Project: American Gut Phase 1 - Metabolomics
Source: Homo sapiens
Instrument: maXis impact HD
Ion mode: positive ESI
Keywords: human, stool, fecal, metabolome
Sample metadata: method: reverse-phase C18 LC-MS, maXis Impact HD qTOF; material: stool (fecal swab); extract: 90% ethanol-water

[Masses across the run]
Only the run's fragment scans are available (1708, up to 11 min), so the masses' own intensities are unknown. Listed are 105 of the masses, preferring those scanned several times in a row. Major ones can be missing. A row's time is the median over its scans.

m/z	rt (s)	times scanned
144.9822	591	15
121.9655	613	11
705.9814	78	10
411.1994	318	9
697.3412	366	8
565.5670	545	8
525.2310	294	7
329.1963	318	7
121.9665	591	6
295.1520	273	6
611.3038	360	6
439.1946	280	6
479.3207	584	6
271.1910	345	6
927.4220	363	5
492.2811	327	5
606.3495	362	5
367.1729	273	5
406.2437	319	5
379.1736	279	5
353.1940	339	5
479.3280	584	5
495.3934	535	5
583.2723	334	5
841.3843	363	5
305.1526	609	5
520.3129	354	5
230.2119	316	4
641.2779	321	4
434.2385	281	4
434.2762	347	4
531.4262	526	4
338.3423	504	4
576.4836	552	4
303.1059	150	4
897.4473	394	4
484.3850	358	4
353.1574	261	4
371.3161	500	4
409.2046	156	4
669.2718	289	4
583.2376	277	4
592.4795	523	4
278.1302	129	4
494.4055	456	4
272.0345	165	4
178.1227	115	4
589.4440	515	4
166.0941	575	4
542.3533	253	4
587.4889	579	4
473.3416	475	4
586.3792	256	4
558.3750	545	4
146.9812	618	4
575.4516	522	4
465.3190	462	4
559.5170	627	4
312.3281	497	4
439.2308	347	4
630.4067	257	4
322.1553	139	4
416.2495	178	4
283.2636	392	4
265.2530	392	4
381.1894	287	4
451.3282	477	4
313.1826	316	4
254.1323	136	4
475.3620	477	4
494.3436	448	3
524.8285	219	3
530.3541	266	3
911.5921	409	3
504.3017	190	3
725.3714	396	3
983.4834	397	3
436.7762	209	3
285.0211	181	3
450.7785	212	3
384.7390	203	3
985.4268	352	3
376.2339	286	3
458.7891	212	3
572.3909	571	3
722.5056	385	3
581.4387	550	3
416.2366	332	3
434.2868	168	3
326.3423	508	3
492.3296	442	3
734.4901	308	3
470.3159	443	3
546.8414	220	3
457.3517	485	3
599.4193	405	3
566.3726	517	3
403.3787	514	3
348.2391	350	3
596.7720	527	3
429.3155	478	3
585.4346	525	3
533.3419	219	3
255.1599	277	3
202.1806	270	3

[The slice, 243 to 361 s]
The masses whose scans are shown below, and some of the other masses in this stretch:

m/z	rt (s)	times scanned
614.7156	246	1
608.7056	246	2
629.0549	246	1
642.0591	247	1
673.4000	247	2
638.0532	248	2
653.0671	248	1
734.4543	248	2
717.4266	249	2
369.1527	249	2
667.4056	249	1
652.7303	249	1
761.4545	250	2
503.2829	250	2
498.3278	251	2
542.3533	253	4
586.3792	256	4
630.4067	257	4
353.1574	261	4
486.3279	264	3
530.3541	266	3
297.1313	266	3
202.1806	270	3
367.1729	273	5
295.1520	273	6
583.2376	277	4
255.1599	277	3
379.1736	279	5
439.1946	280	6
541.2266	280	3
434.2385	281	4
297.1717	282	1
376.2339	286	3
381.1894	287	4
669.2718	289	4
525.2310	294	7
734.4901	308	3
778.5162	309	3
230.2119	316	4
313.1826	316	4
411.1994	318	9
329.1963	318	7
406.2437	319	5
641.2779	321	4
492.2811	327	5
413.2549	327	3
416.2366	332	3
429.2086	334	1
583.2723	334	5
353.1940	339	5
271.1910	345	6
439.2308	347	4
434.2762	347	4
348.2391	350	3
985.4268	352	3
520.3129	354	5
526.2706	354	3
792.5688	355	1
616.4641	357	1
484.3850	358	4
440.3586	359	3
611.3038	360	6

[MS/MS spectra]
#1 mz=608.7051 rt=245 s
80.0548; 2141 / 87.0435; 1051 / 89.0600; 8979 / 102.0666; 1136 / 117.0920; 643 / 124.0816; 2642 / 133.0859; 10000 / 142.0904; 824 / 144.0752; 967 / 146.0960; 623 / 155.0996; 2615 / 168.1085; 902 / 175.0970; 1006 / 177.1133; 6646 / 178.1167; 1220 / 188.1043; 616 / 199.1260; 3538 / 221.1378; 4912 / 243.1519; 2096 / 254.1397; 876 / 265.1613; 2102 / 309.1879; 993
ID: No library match. Formula: undetermined. Small ions: 146.0960 C10H12N+, 89.0600 C4H9O2+, 87.0435 C4H7O2+.

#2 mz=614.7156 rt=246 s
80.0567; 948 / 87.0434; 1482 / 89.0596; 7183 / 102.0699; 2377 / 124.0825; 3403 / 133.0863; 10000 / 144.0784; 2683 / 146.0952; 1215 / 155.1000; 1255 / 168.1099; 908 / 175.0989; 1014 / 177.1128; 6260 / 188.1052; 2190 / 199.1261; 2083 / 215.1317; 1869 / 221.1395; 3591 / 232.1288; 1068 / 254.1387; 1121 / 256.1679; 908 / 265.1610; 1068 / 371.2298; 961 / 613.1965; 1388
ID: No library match. Formula: undetermined. Small ions: 89.0596 C4H9O2+, 87.0434 C4H7O2+.

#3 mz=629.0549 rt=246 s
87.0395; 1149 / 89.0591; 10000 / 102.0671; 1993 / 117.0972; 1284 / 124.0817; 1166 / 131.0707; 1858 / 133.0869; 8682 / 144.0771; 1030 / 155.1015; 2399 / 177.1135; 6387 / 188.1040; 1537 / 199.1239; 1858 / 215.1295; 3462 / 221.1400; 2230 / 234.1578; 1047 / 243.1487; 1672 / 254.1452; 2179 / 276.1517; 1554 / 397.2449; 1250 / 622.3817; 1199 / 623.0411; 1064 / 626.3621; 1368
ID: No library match. Formula: undetermined. Small ions: 131.0707 C6H11O3+, 89.0591 C4H9O2+.

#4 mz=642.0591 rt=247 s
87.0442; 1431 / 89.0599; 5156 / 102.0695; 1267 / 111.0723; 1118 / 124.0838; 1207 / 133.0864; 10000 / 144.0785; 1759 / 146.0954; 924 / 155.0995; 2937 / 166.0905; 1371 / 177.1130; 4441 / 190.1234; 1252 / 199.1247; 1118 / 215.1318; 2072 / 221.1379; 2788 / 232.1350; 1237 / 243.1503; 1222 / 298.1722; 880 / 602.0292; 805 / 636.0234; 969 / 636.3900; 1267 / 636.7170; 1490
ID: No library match. Formula: undetermined. Small ions: 146.0954 C10H12N+, 89.0599 C4H9O2+, 87.0442 C4H7O2+.

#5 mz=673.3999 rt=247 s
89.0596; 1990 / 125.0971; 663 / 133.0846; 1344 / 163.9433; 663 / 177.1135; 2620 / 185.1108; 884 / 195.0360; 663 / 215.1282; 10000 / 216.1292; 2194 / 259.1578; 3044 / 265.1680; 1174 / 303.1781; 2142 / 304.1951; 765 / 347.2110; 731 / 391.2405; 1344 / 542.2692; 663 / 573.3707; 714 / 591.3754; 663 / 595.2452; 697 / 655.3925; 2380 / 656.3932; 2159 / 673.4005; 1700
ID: Tentative composition C31H61O15+. This scan alone may not settle the call. (p = 0.75).
Peak assignments:
89.0596: C4H9O2+
215.1282: C11H19O4+
303.1781: C15H27O6+
591.3754: C30H55O11+
655.3925: C31H59O14+ (H2O lost)
673.4005: C31H61O15+ (precursor)

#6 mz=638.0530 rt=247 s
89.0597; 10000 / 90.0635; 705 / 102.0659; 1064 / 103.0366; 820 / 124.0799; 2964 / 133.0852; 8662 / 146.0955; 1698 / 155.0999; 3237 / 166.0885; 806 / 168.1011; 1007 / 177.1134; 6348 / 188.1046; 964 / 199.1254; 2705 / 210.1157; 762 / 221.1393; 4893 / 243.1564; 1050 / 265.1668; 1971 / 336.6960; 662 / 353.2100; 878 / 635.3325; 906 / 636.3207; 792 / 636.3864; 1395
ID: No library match. Formula: undetermined. Small ions: 146.0955 C10H12N+, 89.0597 C4H9O2+.

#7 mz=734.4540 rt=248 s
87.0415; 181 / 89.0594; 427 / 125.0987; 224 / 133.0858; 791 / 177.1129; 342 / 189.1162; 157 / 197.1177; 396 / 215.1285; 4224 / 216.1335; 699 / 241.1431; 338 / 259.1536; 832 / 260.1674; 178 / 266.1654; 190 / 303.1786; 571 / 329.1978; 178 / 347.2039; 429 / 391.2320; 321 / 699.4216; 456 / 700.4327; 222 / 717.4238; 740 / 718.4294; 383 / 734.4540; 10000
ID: Ion C33H68NO16+, likely [M+NH4]+ of C33H64O16; structure open. (p = 0.82).
Peak assignments:
89.0594: C4H9O2+
197.1177: C11H17O3+
215.1285: C11H19O4+
241.1431: C13H21O4+
259.1536: C13H23O5+
303.1786: C15H27O6+
347.2039: C17H31O7+
391.2320: C19H35O8+
717.4238: C33H65O16+ (NH3 lost)
734.4540: C33H68NO16+ (precursor)

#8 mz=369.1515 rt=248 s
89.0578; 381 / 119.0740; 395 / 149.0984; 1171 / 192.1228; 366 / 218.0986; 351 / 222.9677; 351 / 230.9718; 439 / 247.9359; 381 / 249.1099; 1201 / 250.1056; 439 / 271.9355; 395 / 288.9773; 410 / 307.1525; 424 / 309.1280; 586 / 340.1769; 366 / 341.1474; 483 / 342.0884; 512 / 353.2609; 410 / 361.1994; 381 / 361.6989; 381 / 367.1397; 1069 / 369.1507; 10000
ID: Tentative composition C16H26NaO8+.

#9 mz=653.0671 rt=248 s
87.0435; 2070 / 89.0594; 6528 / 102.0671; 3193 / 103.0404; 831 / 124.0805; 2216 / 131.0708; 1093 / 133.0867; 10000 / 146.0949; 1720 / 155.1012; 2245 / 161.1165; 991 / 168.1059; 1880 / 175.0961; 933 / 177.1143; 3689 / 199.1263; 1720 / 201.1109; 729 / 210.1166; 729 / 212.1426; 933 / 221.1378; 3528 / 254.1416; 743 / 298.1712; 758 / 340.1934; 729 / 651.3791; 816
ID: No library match. Formula: undetermined. Small ions: 131.0708 C6H11O3+, 89.0594 C4H9O2+, 87.0435 C4H7O2+.

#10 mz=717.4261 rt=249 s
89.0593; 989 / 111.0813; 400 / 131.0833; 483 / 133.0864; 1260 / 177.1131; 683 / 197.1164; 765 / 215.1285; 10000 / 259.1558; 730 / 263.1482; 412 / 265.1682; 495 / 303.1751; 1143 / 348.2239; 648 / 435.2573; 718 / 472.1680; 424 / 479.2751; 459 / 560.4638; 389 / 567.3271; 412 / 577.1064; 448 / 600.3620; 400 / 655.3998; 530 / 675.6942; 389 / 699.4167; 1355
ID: Appears at about the same time as scan 7, and together they fit one molecule, C33H64O16, as [M+NH4]+ there and [M+H]+ here. That would make the ion C33H65O16+.
Structure candidates for C33H64O16 [M+H]+, most likely first:
0.17 O=C(O)CCCCCCCC(=O)OCCOCCOCCOCCOCCOCCOCCOCCOCCOCCOCCOCCO (in silico)
0.83 something else
Peak assignments:
89.0593: C4H9O2+
197.1164: C11H17O3+
215.1285: C11H19O4+
263.1482: C12H23O6+
303.1751: C22H23O+
435.2573: C21H39O9+
699.4167: C33H63O15+ (H2O lost)

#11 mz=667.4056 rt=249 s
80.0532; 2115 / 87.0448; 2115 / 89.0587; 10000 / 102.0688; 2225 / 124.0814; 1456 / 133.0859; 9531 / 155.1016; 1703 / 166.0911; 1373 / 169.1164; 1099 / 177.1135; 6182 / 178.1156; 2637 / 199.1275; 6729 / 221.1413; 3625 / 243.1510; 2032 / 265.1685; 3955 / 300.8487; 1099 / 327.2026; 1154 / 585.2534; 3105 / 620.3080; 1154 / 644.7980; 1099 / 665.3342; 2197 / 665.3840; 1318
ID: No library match. Formula: undetermined. Small ions: 89.0587 C4H9O2+, 87.0448 C4H7O2+.

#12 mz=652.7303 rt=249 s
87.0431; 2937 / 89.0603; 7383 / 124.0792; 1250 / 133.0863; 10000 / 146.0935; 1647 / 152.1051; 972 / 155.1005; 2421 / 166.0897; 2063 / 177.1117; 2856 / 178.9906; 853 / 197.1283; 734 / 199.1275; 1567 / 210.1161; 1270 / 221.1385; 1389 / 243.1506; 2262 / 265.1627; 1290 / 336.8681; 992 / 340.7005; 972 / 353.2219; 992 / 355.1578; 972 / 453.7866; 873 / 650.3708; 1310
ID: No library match. Formula: undetermined. Small ions: 89.0603 C4H9O2+, 87.0431 C4H7O2+.

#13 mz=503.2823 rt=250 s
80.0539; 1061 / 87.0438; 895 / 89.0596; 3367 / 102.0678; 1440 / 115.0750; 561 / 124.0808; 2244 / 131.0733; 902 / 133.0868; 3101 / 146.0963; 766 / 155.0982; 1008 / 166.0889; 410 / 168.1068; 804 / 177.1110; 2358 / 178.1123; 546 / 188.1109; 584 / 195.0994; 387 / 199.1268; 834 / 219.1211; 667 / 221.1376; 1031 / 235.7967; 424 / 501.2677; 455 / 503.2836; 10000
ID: Tentative composition C23H44NaO10+. Another ion of the same compound would help confirm this.

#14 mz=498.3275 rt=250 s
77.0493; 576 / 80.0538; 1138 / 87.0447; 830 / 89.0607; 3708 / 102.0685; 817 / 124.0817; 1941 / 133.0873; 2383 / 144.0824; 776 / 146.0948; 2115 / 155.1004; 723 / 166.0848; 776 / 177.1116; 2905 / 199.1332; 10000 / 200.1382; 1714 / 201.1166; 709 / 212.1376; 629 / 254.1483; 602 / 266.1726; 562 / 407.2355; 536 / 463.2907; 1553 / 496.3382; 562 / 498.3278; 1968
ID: Tentative composition C23H48NO10+. This scan alone may not settle the call. (p = 0.76).
Peak assignments:
87.0447: C4H7O2+
199.1332: C11H19O3+
463.2907: C23H43O9+ (H2O + NH3 lost)
498.3278: C23H48NO10+ (precursor)

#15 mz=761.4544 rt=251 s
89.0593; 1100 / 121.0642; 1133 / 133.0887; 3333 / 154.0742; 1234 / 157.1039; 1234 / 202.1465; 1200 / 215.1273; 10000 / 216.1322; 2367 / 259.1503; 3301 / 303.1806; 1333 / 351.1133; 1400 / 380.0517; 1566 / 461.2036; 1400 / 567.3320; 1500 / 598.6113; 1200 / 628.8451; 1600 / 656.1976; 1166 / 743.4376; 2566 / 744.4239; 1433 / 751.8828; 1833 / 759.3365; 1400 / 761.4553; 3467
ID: Tentative composition C35H69O17+. This scan alone may not settle the call.

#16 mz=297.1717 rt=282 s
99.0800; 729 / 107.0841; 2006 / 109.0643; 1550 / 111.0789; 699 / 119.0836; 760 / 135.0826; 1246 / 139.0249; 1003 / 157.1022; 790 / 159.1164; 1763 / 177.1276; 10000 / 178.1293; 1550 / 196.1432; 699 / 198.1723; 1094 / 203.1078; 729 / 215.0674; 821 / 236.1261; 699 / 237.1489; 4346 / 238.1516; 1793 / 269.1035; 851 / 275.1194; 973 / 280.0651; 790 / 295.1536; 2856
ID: Tentative composition C16H25O5+. May be an in-source fragment. (p = 0.86).
Peak assignments:
99.0800: C6H11O+ (C10H14O4 lost)
109.0643: C7H9O+ (C9H16O4 lost)
159.1164: C12H15+ (C4H10O5 lost)
177.1276: C12H17O+ (C4H8O4 lost)
237.1489: C14H21O3+ (C2H4O2 lost)

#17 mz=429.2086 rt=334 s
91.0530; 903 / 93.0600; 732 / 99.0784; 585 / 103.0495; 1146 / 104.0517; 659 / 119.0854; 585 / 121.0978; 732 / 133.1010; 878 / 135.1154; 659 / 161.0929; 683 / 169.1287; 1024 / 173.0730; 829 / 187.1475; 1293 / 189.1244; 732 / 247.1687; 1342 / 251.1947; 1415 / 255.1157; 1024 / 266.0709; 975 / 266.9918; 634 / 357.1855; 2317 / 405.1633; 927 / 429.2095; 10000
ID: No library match. Formula: undetermined. Small ions: 119.0854 C9H11+, 103.0495 C3H7N2O2+.

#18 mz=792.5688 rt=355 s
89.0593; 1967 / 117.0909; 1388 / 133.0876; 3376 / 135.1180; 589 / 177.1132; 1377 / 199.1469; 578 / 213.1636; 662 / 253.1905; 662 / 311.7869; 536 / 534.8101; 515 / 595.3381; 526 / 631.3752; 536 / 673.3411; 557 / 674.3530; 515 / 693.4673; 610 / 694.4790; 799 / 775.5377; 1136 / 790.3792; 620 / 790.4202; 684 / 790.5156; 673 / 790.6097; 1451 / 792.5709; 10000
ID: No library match. Formula: undetermined. Mass differences fit NH3 to 775.5377. Small ions: 89.0593 C4H9O2+.

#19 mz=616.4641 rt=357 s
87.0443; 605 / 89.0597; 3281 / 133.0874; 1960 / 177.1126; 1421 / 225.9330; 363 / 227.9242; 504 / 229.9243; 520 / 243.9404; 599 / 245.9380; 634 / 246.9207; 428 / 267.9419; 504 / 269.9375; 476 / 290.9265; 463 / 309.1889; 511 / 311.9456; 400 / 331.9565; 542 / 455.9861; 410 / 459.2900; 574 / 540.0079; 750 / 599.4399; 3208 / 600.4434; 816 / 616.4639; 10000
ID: Tentative composition C30H66NO11+.

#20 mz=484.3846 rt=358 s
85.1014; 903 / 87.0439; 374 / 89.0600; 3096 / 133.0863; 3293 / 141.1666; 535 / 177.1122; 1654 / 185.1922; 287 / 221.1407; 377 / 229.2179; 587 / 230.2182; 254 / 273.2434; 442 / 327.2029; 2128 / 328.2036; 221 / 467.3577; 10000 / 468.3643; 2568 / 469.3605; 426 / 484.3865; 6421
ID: Tentatively CCCCCCCCCCOCCOCCOCCOCCOCCOCCOCCO or a related isomer (C24H50O8, [M+NH4]+). (p = 0.59).
Peak assignments:
85.1014: C6H13+
89.0600: C4H9O2+
467.3577: C24H51O8+ (NH3 lost)
484.3865: C24H54NO8+ (precursor)

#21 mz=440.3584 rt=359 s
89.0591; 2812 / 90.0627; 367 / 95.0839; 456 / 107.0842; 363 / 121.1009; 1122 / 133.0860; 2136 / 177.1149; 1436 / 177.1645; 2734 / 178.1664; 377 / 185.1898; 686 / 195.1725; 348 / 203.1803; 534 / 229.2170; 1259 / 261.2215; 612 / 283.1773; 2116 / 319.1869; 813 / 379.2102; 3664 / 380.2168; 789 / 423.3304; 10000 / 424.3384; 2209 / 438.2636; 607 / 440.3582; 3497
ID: Tentatively CCCCCCCCCCOCCOCCOCCOCCOCCOCCO or a related isomer (C22H46O7, [M+NH4]+). (p = 0.59). Class: Organooxygen compounds.
Peak assignments:
89.0591: C4H9O2+
121.1009: C9H13+
177.1645: C13H21+
185.1898: C12H25O+
203.1803: C15H23+
229.2170: C14H29O2+
423.3304: C22H47O7+ (NH3 lost)
440.3582: C22H50NO7+ (precursor)

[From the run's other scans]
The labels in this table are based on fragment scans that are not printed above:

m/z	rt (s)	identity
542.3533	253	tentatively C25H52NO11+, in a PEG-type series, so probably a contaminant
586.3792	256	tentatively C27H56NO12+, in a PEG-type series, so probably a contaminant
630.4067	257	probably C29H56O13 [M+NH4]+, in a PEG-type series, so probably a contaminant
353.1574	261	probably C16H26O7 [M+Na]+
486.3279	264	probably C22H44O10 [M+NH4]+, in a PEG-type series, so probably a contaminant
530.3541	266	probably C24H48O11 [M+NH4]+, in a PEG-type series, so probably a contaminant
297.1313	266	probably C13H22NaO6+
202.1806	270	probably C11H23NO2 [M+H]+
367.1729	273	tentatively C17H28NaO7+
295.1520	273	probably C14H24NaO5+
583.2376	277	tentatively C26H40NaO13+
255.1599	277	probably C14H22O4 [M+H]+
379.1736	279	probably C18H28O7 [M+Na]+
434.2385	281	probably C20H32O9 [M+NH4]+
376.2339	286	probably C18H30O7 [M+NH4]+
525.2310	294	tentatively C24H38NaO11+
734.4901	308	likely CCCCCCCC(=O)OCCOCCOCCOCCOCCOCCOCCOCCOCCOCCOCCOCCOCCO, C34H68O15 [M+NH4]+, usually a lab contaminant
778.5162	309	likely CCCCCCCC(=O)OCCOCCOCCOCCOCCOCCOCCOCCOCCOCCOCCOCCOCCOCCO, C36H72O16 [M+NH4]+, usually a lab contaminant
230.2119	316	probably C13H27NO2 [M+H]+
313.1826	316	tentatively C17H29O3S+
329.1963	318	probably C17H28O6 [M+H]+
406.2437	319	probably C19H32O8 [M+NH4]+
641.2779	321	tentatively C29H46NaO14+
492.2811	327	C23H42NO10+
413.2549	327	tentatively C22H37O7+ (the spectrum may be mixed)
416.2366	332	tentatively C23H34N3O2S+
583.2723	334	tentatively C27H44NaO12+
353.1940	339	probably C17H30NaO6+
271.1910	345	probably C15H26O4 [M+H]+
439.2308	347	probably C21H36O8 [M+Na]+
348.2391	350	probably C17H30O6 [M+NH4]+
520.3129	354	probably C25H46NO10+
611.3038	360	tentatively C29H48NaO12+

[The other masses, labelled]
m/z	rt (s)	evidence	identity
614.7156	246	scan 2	unlabelled
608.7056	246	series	likely a PEG-type polymer or detergent, one of a series 44.026 Da apart in neutral mass
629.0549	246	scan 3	unlabelled
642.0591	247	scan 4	unlabelled
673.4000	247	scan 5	tentatively C31H61O15+, in a PEG-type series, so probably a contaminant
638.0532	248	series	likely a PEG-type polymer or detergent, one of a series 44.026 Da apart in neutral mass
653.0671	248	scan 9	unlabelled
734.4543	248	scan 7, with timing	probably [M+NH4]+ of the molecule that gives 717.4266 (C33H64O16), in a PEG-type series, so probably a contaminant
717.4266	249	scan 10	probably C33H64O16 [M+H]+, in a PEG-type series, so probably a contaminant
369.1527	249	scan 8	tentatively C16H26NaO8+
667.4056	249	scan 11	unlabelled
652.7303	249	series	likely a PEG-type polymer or detergent, one of a series 44.026 Da apart in neutral mass
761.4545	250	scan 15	tentatively C35H69O17+, in a PEG-type series, so probably a contaminant
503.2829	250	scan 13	tentatively C23H44NaO10+
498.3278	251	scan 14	tentatively C23H48NO10+, in a PEG-type series, so probably a contaminant
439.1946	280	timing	probably [M+Na]+ of the molecule that gives 434.2385 (C20H32O9)
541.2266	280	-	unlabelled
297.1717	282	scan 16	tentatively C16H25O5+
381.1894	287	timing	probably [M+Na]+ of the molecule that gives 376.2339 (C18H30O7)
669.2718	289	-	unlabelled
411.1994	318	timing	probably [M+Na]+ of the molecule that gives 406.2437 (C19H32O8)
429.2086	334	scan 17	unlabelled
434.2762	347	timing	probably [M+NH4]+ of the molecule that gives 439.2308 (C21H36O8)
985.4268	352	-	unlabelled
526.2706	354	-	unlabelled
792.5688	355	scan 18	unlabelled
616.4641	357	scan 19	tentatively C30H66NO11+
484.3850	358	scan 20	tentatively CCCCCCCCCCOCCOCCOCCOCCOCCOCCOCCO or an isomer, C24H50O8 [M+NH4]+, usually a lab contaminant
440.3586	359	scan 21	tentatively CCCCCCCCCCOCCOCCOCCOCCOCCOCCO or an isomer, C22H46O7 [M+NH4]+, usually a lab contaminant

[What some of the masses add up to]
- At 249 s, 2 masses probably come from one molecule, C33H64O16, in a PEG-type series, so probably a contaminant: 717.4266 [M+H]+ and 734.4543 [M+NH4]+.
- At 281 s, 2 masses probably come from one molecule, C20H32O9: 434.2385 [M+NH4]+ and 439.1946 [M+Na]+.
- At 286 s, 2 masses probably come from one molecule, C18H30O7: 376.2339 [M+NH4]+ and 381.1894 [M+Na]+.
- At 319 s, 2 masses probably come from one molecule, C19H32O8: 406.2437 [M+NH4]+ and 411.1994 [M+Na]+.
- At 347 s, 2 masses probably come from one molecule, C21H36O8: 439.2308 [M+Na]+ and 434.2762 [M+NH4]+.